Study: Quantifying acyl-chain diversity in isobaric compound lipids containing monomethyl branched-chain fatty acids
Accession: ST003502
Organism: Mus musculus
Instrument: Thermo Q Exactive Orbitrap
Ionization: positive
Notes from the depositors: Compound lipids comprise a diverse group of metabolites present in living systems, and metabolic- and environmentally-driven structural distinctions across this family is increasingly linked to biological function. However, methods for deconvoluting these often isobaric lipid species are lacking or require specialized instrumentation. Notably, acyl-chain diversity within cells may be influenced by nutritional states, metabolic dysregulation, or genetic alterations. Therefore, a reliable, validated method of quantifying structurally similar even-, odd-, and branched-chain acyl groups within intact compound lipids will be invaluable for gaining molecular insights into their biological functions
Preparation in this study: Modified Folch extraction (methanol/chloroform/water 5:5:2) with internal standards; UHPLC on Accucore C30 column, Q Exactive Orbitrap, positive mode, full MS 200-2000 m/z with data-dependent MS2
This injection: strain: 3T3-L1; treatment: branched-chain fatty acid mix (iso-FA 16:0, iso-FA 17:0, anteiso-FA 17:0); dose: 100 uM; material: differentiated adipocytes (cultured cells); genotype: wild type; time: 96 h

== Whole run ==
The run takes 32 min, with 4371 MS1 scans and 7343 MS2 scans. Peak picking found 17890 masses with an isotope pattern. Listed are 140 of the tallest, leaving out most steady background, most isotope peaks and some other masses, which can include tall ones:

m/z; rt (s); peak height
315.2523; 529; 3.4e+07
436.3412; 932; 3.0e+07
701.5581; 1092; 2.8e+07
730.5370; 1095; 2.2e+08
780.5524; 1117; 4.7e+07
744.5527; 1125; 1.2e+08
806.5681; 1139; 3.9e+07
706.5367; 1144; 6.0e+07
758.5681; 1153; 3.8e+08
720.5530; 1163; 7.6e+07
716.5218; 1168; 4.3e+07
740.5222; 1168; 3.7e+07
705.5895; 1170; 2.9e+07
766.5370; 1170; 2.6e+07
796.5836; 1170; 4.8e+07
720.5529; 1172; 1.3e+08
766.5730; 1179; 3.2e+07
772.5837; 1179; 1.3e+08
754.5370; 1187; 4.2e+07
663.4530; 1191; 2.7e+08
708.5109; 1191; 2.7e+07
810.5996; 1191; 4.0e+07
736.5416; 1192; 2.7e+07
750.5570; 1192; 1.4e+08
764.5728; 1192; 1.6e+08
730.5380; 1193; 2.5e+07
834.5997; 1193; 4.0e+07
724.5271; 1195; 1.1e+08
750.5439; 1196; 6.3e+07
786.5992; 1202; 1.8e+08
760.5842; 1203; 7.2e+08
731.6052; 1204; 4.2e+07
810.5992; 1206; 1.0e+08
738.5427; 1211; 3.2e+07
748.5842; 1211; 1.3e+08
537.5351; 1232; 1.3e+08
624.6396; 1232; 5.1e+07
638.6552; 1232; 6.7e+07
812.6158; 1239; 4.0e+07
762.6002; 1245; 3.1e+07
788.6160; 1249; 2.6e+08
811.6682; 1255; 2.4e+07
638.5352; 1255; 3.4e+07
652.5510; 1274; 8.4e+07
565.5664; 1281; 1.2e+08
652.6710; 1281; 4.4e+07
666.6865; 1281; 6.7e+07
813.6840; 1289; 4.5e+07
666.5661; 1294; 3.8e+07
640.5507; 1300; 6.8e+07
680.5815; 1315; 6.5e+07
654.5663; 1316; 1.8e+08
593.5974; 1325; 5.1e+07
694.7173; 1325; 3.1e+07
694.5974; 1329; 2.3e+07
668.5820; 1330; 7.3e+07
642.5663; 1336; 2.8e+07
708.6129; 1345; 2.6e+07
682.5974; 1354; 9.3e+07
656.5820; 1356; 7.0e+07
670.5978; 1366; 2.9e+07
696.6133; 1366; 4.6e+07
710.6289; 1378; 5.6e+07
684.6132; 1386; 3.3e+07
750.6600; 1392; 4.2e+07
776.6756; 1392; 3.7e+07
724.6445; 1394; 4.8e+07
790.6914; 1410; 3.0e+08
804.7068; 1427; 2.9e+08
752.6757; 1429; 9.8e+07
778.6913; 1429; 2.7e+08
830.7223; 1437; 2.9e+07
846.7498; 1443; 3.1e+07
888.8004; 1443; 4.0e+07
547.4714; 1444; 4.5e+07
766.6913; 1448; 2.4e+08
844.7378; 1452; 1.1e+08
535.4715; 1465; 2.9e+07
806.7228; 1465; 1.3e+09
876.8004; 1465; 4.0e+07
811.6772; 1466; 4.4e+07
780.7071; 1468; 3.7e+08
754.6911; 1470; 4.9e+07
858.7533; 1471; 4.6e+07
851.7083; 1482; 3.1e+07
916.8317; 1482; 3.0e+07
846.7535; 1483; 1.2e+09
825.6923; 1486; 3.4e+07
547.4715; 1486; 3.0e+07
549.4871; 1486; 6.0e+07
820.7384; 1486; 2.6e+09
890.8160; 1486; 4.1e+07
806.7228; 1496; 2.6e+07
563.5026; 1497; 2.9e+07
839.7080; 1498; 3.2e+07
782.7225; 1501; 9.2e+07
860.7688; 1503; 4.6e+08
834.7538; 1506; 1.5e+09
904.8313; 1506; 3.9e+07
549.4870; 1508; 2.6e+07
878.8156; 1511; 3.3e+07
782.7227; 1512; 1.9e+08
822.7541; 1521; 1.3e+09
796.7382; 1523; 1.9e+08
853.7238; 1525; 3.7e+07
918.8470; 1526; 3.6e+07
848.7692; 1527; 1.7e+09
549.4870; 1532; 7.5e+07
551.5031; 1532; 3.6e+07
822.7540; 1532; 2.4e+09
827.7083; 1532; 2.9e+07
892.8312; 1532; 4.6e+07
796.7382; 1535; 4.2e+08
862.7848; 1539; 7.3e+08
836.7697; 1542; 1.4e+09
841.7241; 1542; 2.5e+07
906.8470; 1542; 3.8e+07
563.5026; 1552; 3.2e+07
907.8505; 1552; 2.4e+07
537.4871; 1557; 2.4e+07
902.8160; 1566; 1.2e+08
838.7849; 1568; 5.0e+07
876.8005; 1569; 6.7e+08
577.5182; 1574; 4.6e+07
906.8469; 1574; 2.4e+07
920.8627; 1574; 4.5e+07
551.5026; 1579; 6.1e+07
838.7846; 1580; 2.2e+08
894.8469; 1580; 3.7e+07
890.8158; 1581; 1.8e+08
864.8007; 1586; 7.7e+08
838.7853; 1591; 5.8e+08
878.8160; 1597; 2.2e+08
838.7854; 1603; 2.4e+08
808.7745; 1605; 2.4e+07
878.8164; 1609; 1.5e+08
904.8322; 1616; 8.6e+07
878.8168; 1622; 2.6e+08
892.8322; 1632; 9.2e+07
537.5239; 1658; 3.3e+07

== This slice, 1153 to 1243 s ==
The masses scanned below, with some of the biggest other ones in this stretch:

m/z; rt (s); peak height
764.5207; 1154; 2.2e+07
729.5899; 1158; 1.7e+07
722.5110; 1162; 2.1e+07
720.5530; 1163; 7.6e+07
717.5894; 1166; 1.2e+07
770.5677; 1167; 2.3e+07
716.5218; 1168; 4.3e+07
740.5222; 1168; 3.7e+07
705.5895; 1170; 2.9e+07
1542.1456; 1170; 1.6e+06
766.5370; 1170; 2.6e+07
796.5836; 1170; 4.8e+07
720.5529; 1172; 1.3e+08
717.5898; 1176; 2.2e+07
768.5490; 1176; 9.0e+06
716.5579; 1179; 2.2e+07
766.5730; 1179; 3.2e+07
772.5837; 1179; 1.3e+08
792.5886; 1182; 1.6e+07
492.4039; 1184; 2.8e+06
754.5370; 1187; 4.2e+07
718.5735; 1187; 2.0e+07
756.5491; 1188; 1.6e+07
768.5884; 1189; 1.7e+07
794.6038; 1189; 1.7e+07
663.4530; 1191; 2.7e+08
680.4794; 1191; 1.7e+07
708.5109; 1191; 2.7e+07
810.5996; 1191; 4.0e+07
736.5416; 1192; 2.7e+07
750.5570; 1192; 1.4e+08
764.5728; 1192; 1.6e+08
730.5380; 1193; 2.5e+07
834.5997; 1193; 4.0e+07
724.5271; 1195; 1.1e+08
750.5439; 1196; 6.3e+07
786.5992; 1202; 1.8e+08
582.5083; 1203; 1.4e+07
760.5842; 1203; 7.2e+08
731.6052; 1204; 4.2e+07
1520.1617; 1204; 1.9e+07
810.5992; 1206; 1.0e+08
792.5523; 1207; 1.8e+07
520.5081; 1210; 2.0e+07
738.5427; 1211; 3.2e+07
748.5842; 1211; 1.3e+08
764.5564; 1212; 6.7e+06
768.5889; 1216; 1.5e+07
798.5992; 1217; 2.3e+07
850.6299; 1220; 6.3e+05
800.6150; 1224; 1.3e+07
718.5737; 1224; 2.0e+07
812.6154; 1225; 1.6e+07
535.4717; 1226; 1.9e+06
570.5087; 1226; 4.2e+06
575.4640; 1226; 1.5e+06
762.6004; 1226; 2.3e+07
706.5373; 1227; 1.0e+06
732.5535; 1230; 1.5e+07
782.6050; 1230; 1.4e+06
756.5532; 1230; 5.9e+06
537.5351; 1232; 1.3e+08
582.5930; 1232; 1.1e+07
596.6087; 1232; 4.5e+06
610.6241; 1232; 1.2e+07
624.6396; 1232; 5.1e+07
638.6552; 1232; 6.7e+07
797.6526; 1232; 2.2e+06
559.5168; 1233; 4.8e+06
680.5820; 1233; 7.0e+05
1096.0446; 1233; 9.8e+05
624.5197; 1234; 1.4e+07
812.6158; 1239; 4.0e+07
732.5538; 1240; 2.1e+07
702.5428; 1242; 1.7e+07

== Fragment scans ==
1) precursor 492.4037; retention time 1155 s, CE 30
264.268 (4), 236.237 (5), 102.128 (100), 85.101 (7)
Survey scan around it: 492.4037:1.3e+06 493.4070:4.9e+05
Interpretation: Best ion formula, uncertain: C30H54NO4+.
Annotated peaks: m/z 236.237 C16H30N+; m/z 85.101 C6H13+

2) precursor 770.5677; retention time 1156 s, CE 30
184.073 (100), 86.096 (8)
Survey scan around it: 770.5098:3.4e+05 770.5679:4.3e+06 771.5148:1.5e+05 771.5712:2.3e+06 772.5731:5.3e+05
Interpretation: Ion formula C43H81NO8P+; adduct and structure open. Class: Glycerophospholipids.
Annotated peaks: m/z 184.073 C5H15NO4P+; m/z 86.096 C5H12N+

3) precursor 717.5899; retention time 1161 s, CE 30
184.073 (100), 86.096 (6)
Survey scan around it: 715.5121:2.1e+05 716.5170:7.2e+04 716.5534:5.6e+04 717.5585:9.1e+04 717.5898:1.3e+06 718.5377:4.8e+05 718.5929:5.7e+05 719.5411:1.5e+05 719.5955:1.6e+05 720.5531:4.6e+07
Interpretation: Level 3: SM 35:1;O2 | C40H81N2O6P | [M+H]+.
Annotated peaks: m/z 184.073 C5H15NO4P+; m/z 86.096 C5H12N+

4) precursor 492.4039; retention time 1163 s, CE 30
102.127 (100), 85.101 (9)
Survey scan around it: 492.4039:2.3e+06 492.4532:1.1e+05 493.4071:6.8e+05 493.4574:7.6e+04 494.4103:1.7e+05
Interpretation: Best ion formula, uncertain: C30H54NO4+.
Annotated peaks: m/z 85.101 C6H13+

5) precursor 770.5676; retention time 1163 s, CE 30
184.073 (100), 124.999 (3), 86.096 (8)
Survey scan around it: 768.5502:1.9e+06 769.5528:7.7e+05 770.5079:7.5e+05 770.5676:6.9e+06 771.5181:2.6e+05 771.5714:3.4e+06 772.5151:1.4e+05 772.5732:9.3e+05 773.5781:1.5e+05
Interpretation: Likely formula C43H80NO8P ([M+H]+, ion C43H81NO8P+). Class: Glycerophospholipids.
Annotated peaks: m/z 184.073 C5H15NO4P+; m/z 86.096 C5H12N+

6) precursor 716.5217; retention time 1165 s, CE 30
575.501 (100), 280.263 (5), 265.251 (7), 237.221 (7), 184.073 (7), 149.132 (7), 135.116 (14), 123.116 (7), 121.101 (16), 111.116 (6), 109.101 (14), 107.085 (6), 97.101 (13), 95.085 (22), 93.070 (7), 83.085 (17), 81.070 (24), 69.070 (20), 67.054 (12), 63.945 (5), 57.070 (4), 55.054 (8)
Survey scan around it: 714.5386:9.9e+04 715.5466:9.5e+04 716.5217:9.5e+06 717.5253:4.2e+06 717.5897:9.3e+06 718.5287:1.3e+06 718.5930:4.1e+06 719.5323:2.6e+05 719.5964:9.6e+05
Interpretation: Ion formula C39H75NO8P+; adduct and structure open. Class: Glycerophospholipids.
Annotated peaks: m/z 575.501 C37H67O4+ loss of C2H8NO4P; m/z 280.263 C18H34NO+; m/z 265.251 C18H33O+; m/z 237.221 C16H29O+; m/z 184.073 C5H15NO4P+; m/z 149.132 C11H17+; m/z 135.116 C10H15+; m/z 123.116 C9H15+; m/z 121.101 C9H13+; m/z 111.116 C8H15+; m/z 109.101 C8H13+; m/z 107.085 C8H11+; m/z 97.101 C7H13+; m/z 95.085 C7H11+; m/z 93.070 C7H9+; m/z 83.085 C6H11+; m/z 81.070 C6H9+; m/z 69.070 C5H9+; m/z 67.054 C5H7+; m/z 57.070 C4H9+; m/z 55.054 C4H7+

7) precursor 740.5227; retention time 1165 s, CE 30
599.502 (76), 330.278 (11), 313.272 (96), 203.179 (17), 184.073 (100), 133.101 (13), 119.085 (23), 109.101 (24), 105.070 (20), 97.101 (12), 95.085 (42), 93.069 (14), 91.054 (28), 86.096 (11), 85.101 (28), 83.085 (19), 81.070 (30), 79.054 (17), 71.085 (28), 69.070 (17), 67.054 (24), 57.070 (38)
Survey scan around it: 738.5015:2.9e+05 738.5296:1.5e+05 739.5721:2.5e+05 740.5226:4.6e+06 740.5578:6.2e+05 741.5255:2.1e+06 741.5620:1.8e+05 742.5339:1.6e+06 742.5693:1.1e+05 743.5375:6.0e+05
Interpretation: Ion formula C41H75NO8P+; adduct and structure open. Class: Glycerophospholipids.
Annotated peaks: m/z 599.502 C39H67O4+ loss of C2H8NO4P; m/z 330.278 C22H36NO+; m/z 313.272 C19H37O3+; m/z 203.179 C15H23+; m/z 184.073 C5H15NO4P+; m/z 133.101 C10H13+; m/z 119.085 C9H11+; m/z 109.101 C8H13+; m/z 105.070 C8H9+; m/z 97.101 C7H13+; m/z 95.085 C7H11+; m/z 93.069 C7H9+; m/z 91.054 C7H7+; m/z 86.096 C5H12N+; m/z 85.101 C6H13+; m/z 83.085 C6H11+; m/z 81.070 C6H9+; m/z 79.054 C6H7+; m/z 71.085 C5H11+; m/z 69.070 C5H9+; m/z 67.054 C5H7+; m/z 57.070 C4H9+

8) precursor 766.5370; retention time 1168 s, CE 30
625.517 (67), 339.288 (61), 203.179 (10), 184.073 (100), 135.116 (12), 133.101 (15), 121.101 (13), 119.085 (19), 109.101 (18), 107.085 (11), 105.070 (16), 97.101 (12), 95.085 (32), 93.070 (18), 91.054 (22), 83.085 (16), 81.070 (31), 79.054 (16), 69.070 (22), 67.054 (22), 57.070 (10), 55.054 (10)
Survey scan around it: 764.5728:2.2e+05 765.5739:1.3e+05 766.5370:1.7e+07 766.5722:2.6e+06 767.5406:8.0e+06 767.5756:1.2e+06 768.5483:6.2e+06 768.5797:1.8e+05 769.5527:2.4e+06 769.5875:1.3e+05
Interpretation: Ion formula C43H77NO8P+; adduct and structure open. Class: Glycerophospholipids.
Annotated peaks: m/z 625.517 C41H69O4+ loss of C2H8NO4P; m/z 339.288 C21H39O3+; m/z 203.179 C15H23+; m/z 184.073 C5H15NO4P+; m/z 135.116 C10H15+; m/z 133.101 C10H13+; m/z 121.101 C9H13+; m/z 119.085 C9H11+; m/z 109.101 C8H13+; m/z 107.085 C8H11+; m/z 105.070 C8H9+; m/z 97.101 C7H13+; m/z 95.085 C7H11+; m/z 93.070 C7H9+; m/z 91.054 C7H7+; m/z 83.085 C6H11+; m/z 81.070 C6H9+; m/z 79.054 C6H7+; m/z 69.070 C5H9+; m/z 67.054 C5H7+; m/z 57.070 C4H9+; m/z 55.054 C4H7+

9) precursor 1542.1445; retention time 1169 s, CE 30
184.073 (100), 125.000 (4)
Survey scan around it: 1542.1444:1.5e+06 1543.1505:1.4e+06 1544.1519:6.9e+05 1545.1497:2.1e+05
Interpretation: A weak lead: PC 34:1, C42H82NO8P, [2M+Na]+. This ion alone may not settle the call.

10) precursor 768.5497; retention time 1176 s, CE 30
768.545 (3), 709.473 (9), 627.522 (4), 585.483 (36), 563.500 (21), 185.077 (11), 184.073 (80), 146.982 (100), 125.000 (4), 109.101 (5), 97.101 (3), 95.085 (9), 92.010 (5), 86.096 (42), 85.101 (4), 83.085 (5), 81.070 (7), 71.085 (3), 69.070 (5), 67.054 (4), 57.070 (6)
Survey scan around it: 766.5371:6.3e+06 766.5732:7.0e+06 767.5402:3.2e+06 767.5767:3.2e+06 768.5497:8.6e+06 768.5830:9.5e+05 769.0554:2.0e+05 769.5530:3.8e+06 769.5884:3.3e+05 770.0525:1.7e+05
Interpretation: Best ion formula, uncertain: C43H79NO8P+. This scan alone may not settle the call.

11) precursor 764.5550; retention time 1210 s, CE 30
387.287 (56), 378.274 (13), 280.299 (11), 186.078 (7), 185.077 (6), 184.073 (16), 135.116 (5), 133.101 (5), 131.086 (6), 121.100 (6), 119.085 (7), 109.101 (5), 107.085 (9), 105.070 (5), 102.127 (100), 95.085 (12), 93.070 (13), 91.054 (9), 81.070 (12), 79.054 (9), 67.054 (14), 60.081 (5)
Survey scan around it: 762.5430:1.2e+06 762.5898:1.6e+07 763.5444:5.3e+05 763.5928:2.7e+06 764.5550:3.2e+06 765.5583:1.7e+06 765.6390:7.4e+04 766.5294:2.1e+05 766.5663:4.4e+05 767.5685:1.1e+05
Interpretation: Fragments with one fitting formula: 131.086 C10H11+, 121.100 C9H13+, 119.085 C9H11+, 109.101 C8H13+, 107.085 C8H11+, 105.070 C8H9+, 102.127 C6H16N+, 95.085 C7H11+, 93.070 C7H9+, 91.054 C7H7+, 81.070 C6H9+, 79.054 C6H7+, 67.054 C5H7+, 60.081 C3H10N+.

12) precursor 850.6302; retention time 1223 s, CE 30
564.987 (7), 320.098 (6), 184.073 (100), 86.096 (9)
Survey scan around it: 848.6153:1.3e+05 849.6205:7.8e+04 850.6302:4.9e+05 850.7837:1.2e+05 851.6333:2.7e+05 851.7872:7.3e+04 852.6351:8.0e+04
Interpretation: Best ion formula, uncertain: C49H89NO8P+.
Annotated peaks: m/z 184.073 C5H15NO4P+; m/z 86.096 C5H12N+

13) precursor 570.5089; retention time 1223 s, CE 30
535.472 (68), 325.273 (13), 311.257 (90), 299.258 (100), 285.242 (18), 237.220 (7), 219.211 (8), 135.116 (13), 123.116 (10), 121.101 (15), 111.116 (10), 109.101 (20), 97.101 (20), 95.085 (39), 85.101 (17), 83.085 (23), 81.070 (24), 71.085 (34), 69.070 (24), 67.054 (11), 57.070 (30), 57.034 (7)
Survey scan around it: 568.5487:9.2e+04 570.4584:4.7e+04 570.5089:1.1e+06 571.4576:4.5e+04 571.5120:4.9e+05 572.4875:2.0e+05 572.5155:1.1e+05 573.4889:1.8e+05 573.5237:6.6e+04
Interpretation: Lipid: DG 15:0_16:1 (C34H64O5, [M+NH4]+). Chain lengths come from the fragments; sn-positions and double-bond positions are open.
Annotated peaks: m/z 535.472 C34H63O4+ loss of H2O + NH3; m/z 325.273 C20H37O3+; m/z 311.257 C19H35O3+; m/z 299.258 C18H35O3+; m/z 285.242 C17H33O3+; m/z 237.220 C16H29O+; m/z 219.211 C16H27+; m/z 135.116 C10H15+; m/z 123.116 C9H15+; m/z 121.101 C9H13+; m/z 111.116 C8H15+; m/z 109.101 C8H13+; m/z 97.101 C7H13+; m/z 95.085 C7H11+; m/z 85.101 C6H13+; m/z 83.085 C6H11+; m/z 81.070 C6H9+; m/z 71.085 C5H11+; m/z 69.070 C5H9+; m/z 67.054 C5H7+; m/z 57.070 C4H9+; m/z 57.034 C3H5O+

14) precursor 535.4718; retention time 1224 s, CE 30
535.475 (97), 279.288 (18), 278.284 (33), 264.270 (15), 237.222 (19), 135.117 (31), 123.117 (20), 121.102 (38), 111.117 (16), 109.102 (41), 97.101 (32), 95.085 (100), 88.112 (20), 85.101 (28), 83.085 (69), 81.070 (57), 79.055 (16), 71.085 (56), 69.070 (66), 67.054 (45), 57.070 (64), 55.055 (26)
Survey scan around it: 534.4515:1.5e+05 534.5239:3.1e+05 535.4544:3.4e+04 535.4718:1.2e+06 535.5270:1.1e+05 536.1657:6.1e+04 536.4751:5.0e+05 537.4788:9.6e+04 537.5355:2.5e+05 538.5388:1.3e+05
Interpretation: Fragments with one fitting formula: 135.117 C10H15+, 123.117 C9H15+, 97.101 C7H13+, 95.085 C7H11+, 88.112 C5H14N+, 85.101 C6H13+, 83.085 C6H11+, 81.070 C6H9+, 79.055 C6H7+, 71.085 C5H11+, 69.070 C5H9+, 67.054 C5H7+, 57.070 C4H9+, 55.055 C4H7+.

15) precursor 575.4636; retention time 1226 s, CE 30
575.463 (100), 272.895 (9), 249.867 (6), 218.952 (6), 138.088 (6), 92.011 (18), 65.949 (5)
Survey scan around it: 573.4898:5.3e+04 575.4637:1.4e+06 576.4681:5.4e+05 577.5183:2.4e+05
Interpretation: Comes out with scan 13, and the two masses fit one molecule, C34H64O5, as [M+NH4]+ there and [M+Na]+ here. So this ion is probably C34H64NaO5+.

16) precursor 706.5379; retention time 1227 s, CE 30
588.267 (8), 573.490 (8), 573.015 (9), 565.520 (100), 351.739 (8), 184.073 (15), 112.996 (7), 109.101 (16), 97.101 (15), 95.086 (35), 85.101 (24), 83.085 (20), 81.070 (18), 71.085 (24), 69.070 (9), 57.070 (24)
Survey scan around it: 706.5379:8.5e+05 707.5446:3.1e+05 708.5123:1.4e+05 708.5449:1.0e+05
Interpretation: Ion formula C38H77NO8P+; adduct and structure open. Class: Glycerophospholipids.
Annotated peaks: m/z 184.073 C5H15NO4P+; m/z 109.101 C8H13+; m/z 97.101 C7H13+; m/z 95.086 C7H11+; m/z 85.101 C6H13+; m/z 83.085 C6H11+; m/z 81.070 C6H9+; m/z 71.085 C5H11+; m/z 69.070 C5H9+; m/z 57.070 C4H9+

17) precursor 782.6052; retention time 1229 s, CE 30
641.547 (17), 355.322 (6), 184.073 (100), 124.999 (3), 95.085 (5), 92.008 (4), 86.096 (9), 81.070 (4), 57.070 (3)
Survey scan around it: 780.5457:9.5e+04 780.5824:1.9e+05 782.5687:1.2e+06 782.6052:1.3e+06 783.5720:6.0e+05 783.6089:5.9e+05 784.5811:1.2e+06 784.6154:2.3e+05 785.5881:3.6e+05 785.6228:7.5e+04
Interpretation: Ion formula C45H85NO7P+; adduct and structure open. Class: Glycerophospholipids.
Annotated peaks: m/z 641.547 C42H73O4+; m/z 184.073 C5H15NO4P+; m/z 95.085 C7H11+; m/z 86.096 C5H12N+; m/z 81.070 C6H9+

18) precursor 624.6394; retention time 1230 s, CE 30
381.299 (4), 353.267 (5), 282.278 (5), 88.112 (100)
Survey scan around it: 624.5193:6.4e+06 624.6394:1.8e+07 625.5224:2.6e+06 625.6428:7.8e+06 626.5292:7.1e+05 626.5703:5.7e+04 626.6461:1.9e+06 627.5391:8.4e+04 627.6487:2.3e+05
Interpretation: Fragments with one fitting formula: 88.112 C5H14N+. Candidate ion formulas, none certain: C39H82N3O2+, score 0.44.

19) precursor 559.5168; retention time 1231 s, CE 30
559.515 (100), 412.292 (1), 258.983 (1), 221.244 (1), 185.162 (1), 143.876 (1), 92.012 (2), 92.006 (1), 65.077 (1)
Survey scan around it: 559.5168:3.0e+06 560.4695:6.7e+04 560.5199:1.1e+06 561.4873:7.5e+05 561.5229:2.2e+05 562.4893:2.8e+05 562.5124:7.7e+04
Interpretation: Ion formula C34H68N2NaO2+; adduct and structure open. This ion alone may not settle the call.

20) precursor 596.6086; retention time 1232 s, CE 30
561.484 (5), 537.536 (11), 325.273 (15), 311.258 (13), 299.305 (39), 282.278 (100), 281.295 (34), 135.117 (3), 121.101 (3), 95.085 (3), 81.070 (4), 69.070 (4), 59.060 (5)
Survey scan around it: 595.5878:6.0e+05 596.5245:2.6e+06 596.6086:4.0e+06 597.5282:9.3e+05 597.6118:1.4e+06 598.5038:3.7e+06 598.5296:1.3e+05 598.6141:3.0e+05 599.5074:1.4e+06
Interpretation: Candidate ion formulas, none certain: C37H78N3O2+, score 0.21.

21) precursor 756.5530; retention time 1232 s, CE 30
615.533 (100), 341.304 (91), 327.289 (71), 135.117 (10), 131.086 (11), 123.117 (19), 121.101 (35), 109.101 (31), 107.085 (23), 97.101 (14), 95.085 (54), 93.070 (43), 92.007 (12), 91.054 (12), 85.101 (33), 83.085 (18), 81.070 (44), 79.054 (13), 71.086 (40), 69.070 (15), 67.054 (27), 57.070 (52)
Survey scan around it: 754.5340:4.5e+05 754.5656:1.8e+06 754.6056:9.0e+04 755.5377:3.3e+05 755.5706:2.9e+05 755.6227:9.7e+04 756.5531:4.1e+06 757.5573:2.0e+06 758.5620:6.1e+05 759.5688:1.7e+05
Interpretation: phosphatidylethanolamine; PE 37:3; C42H78NO8P; [M+H]+. Sum composition; the individual chains are not resolved.
Annotated peaks: m/z 615.533 C40H71O4+ loss of C2H8NO4P; m/z 341.304 C21H41O3+; m/z 327.289 C20H39O3+; m/z 135.117 C10H15+; m/z 131.086 C10H11+; m/z 123.117 C9H15+; m/z 121.101 C9H13+; m/z 109.101 C8H13+; m/z 107.085 C8H11+; m/z 97.101 C7H13+; m/z 95.085 C7H11+; m/z 93.070 C7H9+; m/z 91.054 C7H7+; m/z 85.101 C6H13+; m/z 83.085 C6H11+; m/z 81.070 C6H9+; m/z 79.054 C6H7+; m/z 71.086 C5H11+; m/z 69.070 C5H9+; m/z 67.054 C5H7+; m/z 57.070 C4H9+

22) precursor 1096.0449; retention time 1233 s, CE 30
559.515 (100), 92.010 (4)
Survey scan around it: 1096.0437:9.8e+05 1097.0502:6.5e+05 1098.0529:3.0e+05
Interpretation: Comes out with scan 19, and the two masses fit one molecule, C34H68N2O2, as [M+Na]+ there and [2M+Na]+ here. That would make the ion C68H136N4NaO4+.

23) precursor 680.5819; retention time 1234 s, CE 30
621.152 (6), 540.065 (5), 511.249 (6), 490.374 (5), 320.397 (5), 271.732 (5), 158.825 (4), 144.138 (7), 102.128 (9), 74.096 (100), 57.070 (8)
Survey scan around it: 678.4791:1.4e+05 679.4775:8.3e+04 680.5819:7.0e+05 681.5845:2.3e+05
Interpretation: Best ion formula, uncertain: C41H78NO6+.
Annotated peaks: m/z 144.138 C8H18NO+; m/z 102.128 C6H16N+; m/z 74.096 C4H12N+; m/z 57.070 C4H9+

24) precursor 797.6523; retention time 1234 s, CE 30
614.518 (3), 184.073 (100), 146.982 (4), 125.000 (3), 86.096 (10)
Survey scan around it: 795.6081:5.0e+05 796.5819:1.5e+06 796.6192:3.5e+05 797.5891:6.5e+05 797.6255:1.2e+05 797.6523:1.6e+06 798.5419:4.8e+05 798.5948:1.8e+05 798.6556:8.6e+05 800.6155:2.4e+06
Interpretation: [M+H]+ of SM 41:3;O2, C46H89N2O6P.
Annotated peaks: m/z 184.073 C5H15NO4P+; m/z 86.096 C5H12N+

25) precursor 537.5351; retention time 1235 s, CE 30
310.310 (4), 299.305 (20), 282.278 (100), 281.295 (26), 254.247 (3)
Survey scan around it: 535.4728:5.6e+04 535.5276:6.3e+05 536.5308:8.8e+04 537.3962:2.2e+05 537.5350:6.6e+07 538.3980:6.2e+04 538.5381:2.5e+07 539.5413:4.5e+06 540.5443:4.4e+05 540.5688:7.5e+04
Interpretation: Appears at about the same time as scan 19, and together they fit one molecule, C34H68N2O2, as [M+Na]+ there and [M+H]+ here. Tentatively N-[2-(hexadecanoylamino)ethyl]hexadecanamide, CCCCCCCCCCCCCCCC(=O)NCCNC(=O)CCCCCCCCCCCCCCC or a related isomer (C34H68N2O2, [M+H]+). Class: Fatty Acyls.
Annotated peaks: m/z 299.305 C18H39N2O+; m/z 282.278 C18H36NO+; m/z 281.295 C18H37N2+

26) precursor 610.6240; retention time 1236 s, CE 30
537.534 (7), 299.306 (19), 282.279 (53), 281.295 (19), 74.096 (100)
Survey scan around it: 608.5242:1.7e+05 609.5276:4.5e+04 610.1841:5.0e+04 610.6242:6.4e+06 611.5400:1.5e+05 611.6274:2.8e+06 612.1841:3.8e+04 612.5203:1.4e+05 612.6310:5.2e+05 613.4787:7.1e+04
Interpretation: C38H80N3O2+ fits the precursor's mass; [M+H]+ of C38H79N3O2. Structure not assigned.
Annotated peaks: m/z 537.534 C34H69N2O2+ loss of C4H11N; m/z 299.306 C18H39N2O+; m/z 282.279 C18H36NO+; m/z 281.295 C18H37N2+; m/z 74.096 C4H12N+

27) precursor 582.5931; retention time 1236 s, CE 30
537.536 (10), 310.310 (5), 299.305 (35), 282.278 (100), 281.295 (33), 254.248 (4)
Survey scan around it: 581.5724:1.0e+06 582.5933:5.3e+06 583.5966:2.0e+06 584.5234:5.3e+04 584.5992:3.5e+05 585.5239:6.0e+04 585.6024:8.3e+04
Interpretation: Tentatively N-[2-(hexadecanoylamino)ethyl]octadecanamide, CCCCCCCCCCCCCCCCCC(=O)NCCNC(=O)CCCCCCCCCCCCCCC or a related isomer (C36H72N2O2, [M+NH4]+).
Annotated peaks: m/z 537.536 C34H69N2O2+ loss of C2H7N; m/z 310.310 C20H40NO+; m/z 299.305 C18H39N2O+; m/z 282.278 C18H36NO+; m/z 281.295 C18H37N2+

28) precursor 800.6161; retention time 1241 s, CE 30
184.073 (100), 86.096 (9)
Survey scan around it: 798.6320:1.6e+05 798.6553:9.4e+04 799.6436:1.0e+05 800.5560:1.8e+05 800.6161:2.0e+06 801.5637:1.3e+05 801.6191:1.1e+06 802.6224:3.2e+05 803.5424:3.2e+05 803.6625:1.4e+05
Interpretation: Ion formula C45H87NO8P+; adduct and structure open. Class: Glycerophospholipids.
Annotated peaks: m/z 184.073 C5H15NO4P+; m/z 86.096 C5H12N+

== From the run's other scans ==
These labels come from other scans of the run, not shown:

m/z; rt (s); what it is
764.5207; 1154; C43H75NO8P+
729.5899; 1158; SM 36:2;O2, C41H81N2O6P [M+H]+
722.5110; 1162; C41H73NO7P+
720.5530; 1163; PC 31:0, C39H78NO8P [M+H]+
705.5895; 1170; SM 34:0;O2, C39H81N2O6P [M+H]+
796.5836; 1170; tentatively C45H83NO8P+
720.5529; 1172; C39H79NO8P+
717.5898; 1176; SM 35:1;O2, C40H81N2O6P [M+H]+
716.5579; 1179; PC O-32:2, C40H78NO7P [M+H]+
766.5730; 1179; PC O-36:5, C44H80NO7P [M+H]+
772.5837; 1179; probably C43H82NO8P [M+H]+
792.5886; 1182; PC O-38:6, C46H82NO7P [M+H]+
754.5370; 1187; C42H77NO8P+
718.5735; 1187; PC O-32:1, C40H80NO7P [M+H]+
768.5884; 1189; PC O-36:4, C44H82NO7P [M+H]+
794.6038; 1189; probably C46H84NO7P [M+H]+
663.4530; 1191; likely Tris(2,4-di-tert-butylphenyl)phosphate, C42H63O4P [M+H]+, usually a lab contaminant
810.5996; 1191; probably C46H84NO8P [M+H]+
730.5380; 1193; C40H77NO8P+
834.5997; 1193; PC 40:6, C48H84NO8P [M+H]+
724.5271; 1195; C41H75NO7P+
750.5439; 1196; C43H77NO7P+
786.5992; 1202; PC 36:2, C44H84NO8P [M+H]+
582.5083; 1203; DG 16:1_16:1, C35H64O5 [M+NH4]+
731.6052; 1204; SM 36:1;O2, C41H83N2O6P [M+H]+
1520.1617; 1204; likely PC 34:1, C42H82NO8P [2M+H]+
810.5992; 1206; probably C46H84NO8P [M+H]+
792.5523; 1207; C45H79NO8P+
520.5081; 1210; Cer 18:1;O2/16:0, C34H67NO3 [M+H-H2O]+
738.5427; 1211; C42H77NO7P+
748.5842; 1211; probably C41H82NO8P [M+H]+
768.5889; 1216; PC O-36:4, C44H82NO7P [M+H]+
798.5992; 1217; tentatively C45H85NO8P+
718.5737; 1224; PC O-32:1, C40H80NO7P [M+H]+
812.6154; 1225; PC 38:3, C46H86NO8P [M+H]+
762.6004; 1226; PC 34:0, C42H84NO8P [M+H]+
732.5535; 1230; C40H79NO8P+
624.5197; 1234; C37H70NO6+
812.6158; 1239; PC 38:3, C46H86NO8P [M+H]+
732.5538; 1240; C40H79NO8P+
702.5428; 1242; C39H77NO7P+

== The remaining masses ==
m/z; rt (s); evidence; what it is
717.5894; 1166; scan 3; SM 35:1;O2, C40H81N2O6P [M+H]+
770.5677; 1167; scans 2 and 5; probably C43H80NO8P [M+H]+
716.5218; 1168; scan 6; C39H75NO8P+
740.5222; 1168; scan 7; C41H75NO8P+
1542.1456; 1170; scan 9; tentatively PC 34:1, C42H82NO8P [2M+Na]+
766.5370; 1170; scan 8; C43H77NO8P+
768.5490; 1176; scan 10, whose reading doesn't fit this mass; unknown
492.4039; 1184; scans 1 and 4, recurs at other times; tentatively C30H54NO4+ (perhaps background, or a peak's tail)
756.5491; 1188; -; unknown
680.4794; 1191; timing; probably [M+NH4]+ of the molecule that gives 663.4530 (likely Tris(2,4-di-tert-butylphenyl)phosphate), usually a lab contaminant
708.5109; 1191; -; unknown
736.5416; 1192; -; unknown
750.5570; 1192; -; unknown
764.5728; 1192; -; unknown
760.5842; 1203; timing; probably [M+H]+ of the molecule that gives 1520.1617 (likely PC 34:1)
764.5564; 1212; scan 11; unknown
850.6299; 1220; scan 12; tentatively C49H89NO8P+
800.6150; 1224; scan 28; C45H87NO8P+
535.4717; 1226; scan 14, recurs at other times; unknown (perhaps background, or a peak's tail)
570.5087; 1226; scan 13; DG 15:0_16:1, C34H64O5 [M+NH4]+
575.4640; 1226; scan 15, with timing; probably [M+Na]+ of the molecule that gives 570.5087 (DG 15:0_16:1)
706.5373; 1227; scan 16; C38H77NO8P+
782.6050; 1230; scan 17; C45H85NO7P+
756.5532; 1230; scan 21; PE 37:3, C42H78NO8P [M+H]+
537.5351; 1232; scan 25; tentatively N-[2-(hexadecanoylamino)ethyl]hexadecanamide or an isomer, C34H68N2O2 [M+H]+, usually a lab contaminant
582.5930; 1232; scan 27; tentatively N-[2-(hexadecanoylamino)ethyl]octadecanamide or an isomer, C36H72N2O2 [M+NH4]+, usually a lab contaminant
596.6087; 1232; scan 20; unknown
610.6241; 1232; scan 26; probably C38H79N3O2 [M+H]+
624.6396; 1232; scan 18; unknown
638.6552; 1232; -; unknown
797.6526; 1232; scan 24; SM 41:3;O2, C46H89N2O6P [M+H]+
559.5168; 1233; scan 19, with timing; probably [M+Na]+ of the molecule that gives 537.5351 (tentatively N-[2-(hexadecanoylamino)ethyl]hexadecanamide or an isomer), usually a lab contaminant
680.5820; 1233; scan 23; tentatively C41H78NO6+
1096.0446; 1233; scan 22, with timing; probably [2M+Na]+ of the molecule that gives 537.5351 (tentatively N-[2-(hexadecanoylamino)ethyl]hexadecanamide or an isomer), usually a lab contaminant

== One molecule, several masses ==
- At 1191 s, 2 masses probably come from one molecule, likely Tris(2,4-di-tert-butylphenyl)phosphate (C42H63O4P), usually a lab contaminant: 663.4530 [M+H]+ and 680.4794 [M+NH4]+.
- At 1204 s, 2 masses probably come from one molecule, likely PC 34:1 (C42H82NO8P): 1520.1617 [2M+H]+ and 760.5842 [M+H]+.
- At 1226 s, 2 masses probably come from one molecule, DG 15:0_16:1 (C34H64O5): 570.5087 [M+NH4]+ and 575.4640 [M+Na]+.
- At 1232 s, 3 masses probably come from one molecule, tentatively N-[2-(hexadecanoylamino)ethyl]hexadecanamide or an isomer (C34H68N2O2), usually a lab contaminant: 537.5351 [M+H]+, 559.5168 [M+Na]+ and 1096.0446 [2M+Na]+.